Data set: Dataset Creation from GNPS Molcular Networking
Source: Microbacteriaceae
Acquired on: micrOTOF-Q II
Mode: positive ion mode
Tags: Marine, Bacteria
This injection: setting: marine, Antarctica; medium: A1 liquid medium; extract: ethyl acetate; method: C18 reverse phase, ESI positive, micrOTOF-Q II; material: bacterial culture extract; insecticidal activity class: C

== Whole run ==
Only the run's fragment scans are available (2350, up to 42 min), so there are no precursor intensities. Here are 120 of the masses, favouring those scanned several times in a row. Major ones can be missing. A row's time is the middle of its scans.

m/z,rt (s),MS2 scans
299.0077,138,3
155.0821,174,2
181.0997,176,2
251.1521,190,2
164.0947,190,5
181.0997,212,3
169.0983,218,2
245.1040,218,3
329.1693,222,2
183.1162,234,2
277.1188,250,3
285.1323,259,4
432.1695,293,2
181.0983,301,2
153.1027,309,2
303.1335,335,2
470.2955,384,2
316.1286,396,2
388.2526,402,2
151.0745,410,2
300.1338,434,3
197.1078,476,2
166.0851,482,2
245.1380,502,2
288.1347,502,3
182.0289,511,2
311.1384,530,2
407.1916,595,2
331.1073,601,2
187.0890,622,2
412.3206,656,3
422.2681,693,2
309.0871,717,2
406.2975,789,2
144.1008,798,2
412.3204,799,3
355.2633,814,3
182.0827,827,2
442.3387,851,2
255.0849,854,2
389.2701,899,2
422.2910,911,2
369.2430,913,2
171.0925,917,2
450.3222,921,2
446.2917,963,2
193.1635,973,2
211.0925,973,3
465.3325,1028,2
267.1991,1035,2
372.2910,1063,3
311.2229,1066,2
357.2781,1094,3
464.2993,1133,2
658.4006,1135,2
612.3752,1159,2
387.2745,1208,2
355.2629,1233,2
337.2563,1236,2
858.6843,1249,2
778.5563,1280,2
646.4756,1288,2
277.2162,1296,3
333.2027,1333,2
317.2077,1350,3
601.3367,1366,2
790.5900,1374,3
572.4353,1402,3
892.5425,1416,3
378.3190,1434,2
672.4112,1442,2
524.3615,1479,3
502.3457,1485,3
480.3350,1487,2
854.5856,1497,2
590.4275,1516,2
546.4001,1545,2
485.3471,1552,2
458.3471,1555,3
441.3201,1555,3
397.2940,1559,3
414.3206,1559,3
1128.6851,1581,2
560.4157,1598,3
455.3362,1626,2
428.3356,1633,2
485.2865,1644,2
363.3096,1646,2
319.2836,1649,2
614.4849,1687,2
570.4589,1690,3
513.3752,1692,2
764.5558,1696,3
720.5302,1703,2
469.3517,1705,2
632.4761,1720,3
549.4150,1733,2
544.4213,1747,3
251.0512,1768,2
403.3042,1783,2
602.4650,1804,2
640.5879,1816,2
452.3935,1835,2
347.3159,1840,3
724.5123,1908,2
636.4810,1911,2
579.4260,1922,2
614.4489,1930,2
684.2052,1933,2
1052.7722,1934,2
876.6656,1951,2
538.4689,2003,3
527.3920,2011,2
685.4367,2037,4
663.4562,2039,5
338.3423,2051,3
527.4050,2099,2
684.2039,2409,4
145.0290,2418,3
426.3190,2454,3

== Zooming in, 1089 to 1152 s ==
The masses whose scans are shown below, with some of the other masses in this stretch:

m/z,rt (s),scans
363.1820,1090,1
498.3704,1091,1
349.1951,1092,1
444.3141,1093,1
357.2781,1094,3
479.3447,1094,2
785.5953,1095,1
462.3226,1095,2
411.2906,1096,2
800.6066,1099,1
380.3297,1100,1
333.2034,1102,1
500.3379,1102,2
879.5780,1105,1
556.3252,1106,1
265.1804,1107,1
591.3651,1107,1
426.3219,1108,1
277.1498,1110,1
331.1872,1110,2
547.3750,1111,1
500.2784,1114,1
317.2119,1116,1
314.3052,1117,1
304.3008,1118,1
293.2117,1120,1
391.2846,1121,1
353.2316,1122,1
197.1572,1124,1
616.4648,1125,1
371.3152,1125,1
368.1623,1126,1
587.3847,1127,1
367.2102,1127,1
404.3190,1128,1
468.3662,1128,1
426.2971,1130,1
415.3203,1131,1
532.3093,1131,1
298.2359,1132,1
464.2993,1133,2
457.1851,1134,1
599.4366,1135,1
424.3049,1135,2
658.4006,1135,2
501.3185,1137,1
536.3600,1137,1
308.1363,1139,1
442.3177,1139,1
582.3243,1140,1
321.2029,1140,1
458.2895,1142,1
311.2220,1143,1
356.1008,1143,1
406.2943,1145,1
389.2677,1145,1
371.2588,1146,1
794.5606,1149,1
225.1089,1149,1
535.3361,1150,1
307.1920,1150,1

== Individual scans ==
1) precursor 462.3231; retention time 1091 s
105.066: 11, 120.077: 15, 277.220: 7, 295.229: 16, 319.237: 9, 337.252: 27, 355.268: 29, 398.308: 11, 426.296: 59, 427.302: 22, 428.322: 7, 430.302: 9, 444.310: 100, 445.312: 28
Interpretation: Tentative composition C27H44NO5+. A better scan would help confirm this.
Peak assignments:
  m/z 295.229 C21H29N+•
  m/z 337.252 C24H33O+
  m/z 426.296 C27H40NO3+
  m/z 444.310 C27H42NO4+

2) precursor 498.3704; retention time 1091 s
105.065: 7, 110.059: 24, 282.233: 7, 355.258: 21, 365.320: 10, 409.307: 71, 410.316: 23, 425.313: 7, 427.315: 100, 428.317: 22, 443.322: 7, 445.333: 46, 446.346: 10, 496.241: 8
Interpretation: By mass alone: 105.065 C3H9N2O2+.

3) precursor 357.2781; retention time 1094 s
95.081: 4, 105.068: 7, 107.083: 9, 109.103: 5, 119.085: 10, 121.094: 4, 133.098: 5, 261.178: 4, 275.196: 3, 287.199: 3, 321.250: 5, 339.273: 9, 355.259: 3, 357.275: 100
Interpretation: Tentative composition C24H37O2+. A better scan would help confirm this.

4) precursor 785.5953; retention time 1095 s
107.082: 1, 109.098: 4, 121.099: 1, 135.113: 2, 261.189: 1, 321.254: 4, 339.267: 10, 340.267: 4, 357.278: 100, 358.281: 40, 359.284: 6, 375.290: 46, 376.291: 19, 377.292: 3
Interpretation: C24H40O4, seen as [2M+H]+. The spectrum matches Deoxycholic acid, CC(CCC(=O)O)C1CCC2C3CCC4CC(O)CCC4(C)C3CC(O)C12C (MSI level 2). Could also be Isodeoxycholic acid (CC(CCC(=O)O)C1CCC2C3C(O)CC4CCCCC4(C)C3CC(O)C12C). Compound class: Lipids and lipid-like molecules > Steroids and steroid derivatives.
Peak assignments:
  m/z 339.267 C24H35O+
  m/z 357.278 C24H37O2+
  m/z 375.290 C24H39O3+

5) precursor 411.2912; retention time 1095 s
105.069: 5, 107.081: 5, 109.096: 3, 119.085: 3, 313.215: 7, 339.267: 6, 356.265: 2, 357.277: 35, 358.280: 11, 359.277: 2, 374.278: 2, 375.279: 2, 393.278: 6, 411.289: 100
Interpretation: Precursor loses H2O to 393.278. By mass alone: 119.085 C9H11+, 107.081 C3H11N2O2+, 105.069 C8H9+.

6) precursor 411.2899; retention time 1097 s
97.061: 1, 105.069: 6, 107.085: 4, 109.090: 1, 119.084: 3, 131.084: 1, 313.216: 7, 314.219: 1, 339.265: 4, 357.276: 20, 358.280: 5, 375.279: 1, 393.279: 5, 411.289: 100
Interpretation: By mass alone: 107.085 C8H11+, 105.069 C8H9+.

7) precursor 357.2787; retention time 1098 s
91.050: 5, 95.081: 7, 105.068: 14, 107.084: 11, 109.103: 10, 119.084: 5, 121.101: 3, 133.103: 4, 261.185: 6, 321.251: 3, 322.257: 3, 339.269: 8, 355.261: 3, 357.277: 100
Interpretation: Tentative composition C24H37O2+.

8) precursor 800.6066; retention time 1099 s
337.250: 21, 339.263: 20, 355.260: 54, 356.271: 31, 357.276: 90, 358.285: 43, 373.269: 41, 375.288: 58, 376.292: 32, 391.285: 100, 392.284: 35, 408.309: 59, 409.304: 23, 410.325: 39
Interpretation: The ion is C48H82NO8+. Class: Steroids and steroid derivatives.
Peak assignments:
  m/z 337.250 C24H33O+
  m/z 355.260 C24H35O2+
  m/z 357.276 C24H37O2+
  m/z 358.285 C24H38O2+•
  m/z 375.288 C24H39O3+
  m/z 391.285 C27H37NO+•
  m/z 408.309 C24H42NO4+
  m/z 410.325 C24H44NO4+

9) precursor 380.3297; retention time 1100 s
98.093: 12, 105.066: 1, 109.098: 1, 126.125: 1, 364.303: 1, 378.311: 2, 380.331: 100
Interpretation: Tentative composition C27H42N+. A better scan would help confirm this.

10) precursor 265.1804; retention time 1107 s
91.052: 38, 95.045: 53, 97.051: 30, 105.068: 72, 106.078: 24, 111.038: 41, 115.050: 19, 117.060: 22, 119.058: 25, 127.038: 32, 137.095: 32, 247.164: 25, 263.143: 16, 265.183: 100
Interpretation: By mass alone: 127.038 C6H7O3+.

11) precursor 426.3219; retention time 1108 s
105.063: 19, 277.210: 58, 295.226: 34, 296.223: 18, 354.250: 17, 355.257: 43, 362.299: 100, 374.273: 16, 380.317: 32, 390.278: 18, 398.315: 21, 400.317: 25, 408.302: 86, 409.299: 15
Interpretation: Tentative composition C24H44NO5+. Some main peaks are unassigned, so the spectrum may be mixed.

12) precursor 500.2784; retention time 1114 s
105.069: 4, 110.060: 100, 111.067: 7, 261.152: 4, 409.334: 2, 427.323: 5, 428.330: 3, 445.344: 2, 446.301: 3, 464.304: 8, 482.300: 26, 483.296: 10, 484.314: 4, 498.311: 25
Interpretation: Tentative composition C28H34N7O2+.
Peak assignments:
  m/z 110.060 C6H8NO+
  m/z 111.067 C4H7N4+

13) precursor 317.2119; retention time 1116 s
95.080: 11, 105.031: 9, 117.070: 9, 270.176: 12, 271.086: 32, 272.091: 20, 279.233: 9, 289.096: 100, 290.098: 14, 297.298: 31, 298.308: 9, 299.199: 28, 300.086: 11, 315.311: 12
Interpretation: Tentative composition C20H29O3+. Some main peaks are unassigned, so the spectrum may be mixed.

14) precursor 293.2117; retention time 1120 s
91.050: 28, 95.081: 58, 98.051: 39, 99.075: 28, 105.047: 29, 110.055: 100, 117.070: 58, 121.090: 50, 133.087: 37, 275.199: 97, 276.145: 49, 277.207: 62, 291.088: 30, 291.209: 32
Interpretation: Tentative composition C18H29O3+. Some main peaks are unassigned, so the spectrum may be mixed.

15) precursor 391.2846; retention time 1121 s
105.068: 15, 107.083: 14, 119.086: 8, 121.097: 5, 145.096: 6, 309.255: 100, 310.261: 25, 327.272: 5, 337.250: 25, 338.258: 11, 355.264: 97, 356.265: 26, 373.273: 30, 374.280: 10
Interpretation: Precursor loses H2O to 373.273, 3 H2O to 337.250. By mass alone: 145.096 C6H13N2O2+, 121.097 C4H13N2O2+.

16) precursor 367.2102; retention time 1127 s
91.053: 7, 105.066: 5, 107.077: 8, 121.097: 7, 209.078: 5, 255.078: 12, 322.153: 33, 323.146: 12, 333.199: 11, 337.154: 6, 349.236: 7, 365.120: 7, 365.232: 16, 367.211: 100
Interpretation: By mass alone: 91.053 C7H7+. Possible markers: 91.053 (benzyl or tropylium).

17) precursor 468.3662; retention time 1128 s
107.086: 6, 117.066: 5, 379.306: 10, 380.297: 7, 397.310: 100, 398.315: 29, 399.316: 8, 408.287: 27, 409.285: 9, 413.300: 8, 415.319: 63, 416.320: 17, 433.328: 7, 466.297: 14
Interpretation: Tentative composition C27H50NO5+. A better scan would help confirm this.
Peak assignments:
  m/z 107.086 C8H11+
  m/z 397.310 C27H41O2+
  m/z 408.287 C24H40O5+•
  m/z 415.319 C27H43O3+
  m/z 433.328 C27H45O4+

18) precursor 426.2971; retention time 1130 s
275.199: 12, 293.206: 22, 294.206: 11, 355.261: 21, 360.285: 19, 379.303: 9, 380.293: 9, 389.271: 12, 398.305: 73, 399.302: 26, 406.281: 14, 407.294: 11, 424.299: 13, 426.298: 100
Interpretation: Not annotated.

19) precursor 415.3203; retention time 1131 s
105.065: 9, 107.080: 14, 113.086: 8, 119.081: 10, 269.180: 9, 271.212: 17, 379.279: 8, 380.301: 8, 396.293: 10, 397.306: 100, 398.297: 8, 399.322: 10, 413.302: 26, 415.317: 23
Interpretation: Tentative composition C27H43O3+.

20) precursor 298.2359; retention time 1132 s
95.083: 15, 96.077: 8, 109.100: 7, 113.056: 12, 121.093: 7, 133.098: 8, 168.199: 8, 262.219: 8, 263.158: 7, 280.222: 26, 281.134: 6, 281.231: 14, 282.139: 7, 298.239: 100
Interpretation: Precursor loses H2O to 280.222. By mass alone: 109.100 C8H13+.

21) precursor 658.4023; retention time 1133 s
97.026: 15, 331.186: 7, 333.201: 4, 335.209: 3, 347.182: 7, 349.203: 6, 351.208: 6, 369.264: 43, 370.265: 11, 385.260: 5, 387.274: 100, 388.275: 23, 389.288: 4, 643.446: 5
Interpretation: Tentative composition C30H60NO14+.
Peak assignments:
  m/z 347.182 C20H27O5+
  m/z 351.208 C27H27+
  m/z 387.274 C21H39O6+

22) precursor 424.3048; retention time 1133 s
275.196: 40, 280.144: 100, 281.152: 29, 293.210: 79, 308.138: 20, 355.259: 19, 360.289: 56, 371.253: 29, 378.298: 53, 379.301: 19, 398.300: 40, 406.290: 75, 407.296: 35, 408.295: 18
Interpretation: Precursor loses CH2O2 to 378.298.

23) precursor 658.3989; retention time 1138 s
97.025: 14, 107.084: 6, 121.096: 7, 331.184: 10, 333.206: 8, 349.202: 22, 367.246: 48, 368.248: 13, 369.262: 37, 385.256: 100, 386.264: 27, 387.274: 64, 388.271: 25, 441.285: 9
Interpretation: Tentative composition C30H60NO14+. A better scan would help confirm this.

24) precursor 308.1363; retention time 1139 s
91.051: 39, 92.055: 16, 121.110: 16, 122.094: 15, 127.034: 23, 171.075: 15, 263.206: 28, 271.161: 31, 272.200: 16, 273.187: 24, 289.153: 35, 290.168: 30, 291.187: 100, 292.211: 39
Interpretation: By mass alone: 171.075 C7H11N2O3+.

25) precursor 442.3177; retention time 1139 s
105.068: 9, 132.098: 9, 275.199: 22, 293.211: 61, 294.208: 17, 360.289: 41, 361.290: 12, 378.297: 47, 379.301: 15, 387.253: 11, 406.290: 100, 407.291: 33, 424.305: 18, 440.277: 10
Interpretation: Tentative composition C24H44NO6+. Some main peaks are unassigned, so the spectrum may be mixed.

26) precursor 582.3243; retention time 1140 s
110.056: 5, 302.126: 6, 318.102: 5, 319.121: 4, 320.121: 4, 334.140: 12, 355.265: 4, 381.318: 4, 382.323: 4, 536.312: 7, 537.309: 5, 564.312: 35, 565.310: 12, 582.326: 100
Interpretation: Precursor loses H2O to 564.312.

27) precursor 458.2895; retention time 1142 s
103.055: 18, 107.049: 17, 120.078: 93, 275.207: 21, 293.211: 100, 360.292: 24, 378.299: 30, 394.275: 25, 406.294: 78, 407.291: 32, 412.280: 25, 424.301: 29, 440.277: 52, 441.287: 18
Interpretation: Level 4: C27H40NO5+.
Peak assignments:
  m/z 107.049 C7H7O+
  m/z 293.211 C21H27N+•
  m/z 440.277 C27H38NO4+
  m/z 441.287 C27H39NO4+•

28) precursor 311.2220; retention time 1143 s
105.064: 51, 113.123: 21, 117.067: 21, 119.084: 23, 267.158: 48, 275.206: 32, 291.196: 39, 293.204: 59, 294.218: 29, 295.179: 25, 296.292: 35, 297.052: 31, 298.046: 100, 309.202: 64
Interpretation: Tentative composition C18H31O4+. Some main peaks are unassigned, so the spectrum may be mixed.

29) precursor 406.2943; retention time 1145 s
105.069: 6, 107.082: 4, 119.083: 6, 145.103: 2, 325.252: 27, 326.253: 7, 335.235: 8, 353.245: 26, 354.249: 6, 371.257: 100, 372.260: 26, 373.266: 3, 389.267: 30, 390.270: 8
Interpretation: C24H40NO4+; most likely C24H36O4 as [M+NH4]+. No structure assigned. Class: Steroids and steroid derivatives.
Peak assignments:
  m/z 105.069 C8H9+
  m/z 325.252 C23H33O+
  m/z 335.235 C24H31O+
  m/z 353.245 C24H33O2+
  m/z 371.257 C24H35O3+
  m/z 389.267 C24H37O4+
Ranked candidates for C24H36O4 [M+NH4]+:
  3,12-Diketocholanic acid, CC(CCC(=O)O)C1CCC2C3CCC4CC(=O)CCC4(C)C3CC(=O)C12C (45%)
  3,7-Diketocholanic acid, CC(CCC(=O)O)C1CCC2C3C(=O)CC4CC(=O)CCC4(C)C3CCC12C (7%)
  other (48%)

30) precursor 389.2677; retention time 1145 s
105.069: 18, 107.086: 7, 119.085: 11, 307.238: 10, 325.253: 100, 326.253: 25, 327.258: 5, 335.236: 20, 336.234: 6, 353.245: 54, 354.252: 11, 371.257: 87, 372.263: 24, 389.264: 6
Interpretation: Elutes with scan 29, and together they fit one molecule, C24H36O4, as [M+NH4]+ there and [M+H]+ here. So this ion is probably C24H37O4+.
Peak assignments:
  m/z 105.069 C8H9+
  m/z 119.085 C9H11+
  m/z 335.236 C24H31O+
  m/z 353.245 C24H33O2+
  m/z 371.257 C24H35O3+
  m/z 389.264 C24H37O4+ (precursor)

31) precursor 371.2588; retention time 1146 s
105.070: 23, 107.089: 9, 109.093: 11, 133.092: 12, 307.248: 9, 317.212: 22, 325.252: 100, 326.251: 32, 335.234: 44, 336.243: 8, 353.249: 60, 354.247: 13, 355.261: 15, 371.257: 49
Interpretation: The ion is C24H35O3+.

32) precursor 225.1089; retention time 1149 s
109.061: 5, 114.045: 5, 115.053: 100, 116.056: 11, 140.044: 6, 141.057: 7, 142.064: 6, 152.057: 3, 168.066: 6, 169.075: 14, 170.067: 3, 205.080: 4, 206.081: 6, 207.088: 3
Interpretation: By mass alone: 142.064 C10H8N+, 140.044 C5H6N3O2+.

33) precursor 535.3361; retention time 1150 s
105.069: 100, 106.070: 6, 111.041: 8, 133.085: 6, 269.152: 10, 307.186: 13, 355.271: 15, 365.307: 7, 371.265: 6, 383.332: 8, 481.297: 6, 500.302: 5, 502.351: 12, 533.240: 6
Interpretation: Precursor loses C6H12O6 to 355.271. By mass alone: 105.069 C8H9+.

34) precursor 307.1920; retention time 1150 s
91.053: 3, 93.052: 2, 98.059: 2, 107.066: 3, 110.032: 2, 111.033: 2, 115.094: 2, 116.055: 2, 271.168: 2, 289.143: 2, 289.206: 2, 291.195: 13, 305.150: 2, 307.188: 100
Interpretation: Precursor loses 2 H2O to 271.168.

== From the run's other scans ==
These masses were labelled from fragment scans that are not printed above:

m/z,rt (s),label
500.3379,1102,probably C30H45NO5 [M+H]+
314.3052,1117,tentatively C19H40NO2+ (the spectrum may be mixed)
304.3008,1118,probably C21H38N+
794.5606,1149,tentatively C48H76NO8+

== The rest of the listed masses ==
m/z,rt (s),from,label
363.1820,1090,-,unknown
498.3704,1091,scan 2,unknown
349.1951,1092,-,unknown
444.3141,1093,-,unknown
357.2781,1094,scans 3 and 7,tentatively C24H37O2+
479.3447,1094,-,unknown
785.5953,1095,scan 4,"putatively Deoxycholic acid or an isomer, C24H40O4 [2M+H]+"
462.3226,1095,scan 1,tentatively C27H44NO5+
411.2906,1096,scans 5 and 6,unknown
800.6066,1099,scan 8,C48H82NO8+
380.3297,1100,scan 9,tentatively C27H42N+
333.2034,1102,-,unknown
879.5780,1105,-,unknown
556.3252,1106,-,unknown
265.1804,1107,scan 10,unknown
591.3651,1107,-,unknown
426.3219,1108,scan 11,tentatively C24H44NO5+ (the spectrum may be mixed)
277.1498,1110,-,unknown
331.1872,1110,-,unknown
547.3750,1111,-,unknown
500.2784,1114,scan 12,tentatively C28H34N7O2+
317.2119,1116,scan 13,tentatively C20H29O3+ (the spectrum may be mixed)
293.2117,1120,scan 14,tentatively C18H29O3+ (the spectrum may be mixed)
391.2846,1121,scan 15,unknown
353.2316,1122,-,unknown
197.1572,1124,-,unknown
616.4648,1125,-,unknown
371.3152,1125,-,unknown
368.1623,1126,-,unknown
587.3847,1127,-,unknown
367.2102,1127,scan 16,unknown
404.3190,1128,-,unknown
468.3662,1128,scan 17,tentatively C27H50NO5+
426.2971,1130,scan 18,unknown
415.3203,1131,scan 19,tentatively C27H43O3+
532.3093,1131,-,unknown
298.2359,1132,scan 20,unknown
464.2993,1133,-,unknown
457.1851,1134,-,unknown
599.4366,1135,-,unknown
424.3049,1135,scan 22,unknown
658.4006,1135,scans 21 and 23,tentatively C30H60NO14+
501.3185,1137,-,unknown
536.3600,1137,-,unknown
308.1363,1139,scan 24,unknown
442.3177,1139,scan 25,tentatively C24H44NO6+ (the spectrum may be mixed)
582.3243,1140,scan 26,unknown
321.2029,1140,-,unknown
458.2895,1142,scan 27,C27H40NO5+
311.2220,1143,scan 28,tentatively C18H31O4+ (the spectrum may be mixed)
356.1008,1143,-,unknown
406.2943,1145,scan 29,probably C24H36O4 [M+NH4]+
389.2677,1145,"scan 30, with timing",probably [M+H]+ of the molecule that gives 406.2943 (C24H36O4)
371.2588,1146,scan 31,probably C24H35O3+
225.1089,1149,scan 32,unknown
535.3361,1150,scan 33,unknown
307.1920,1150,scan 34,unknown

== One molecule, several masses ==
- At 1145 s, 2 masses probably come from one molecule, C24H36O4: 406.2943 [M+NH4]+ and 389.2677 [M+H]+.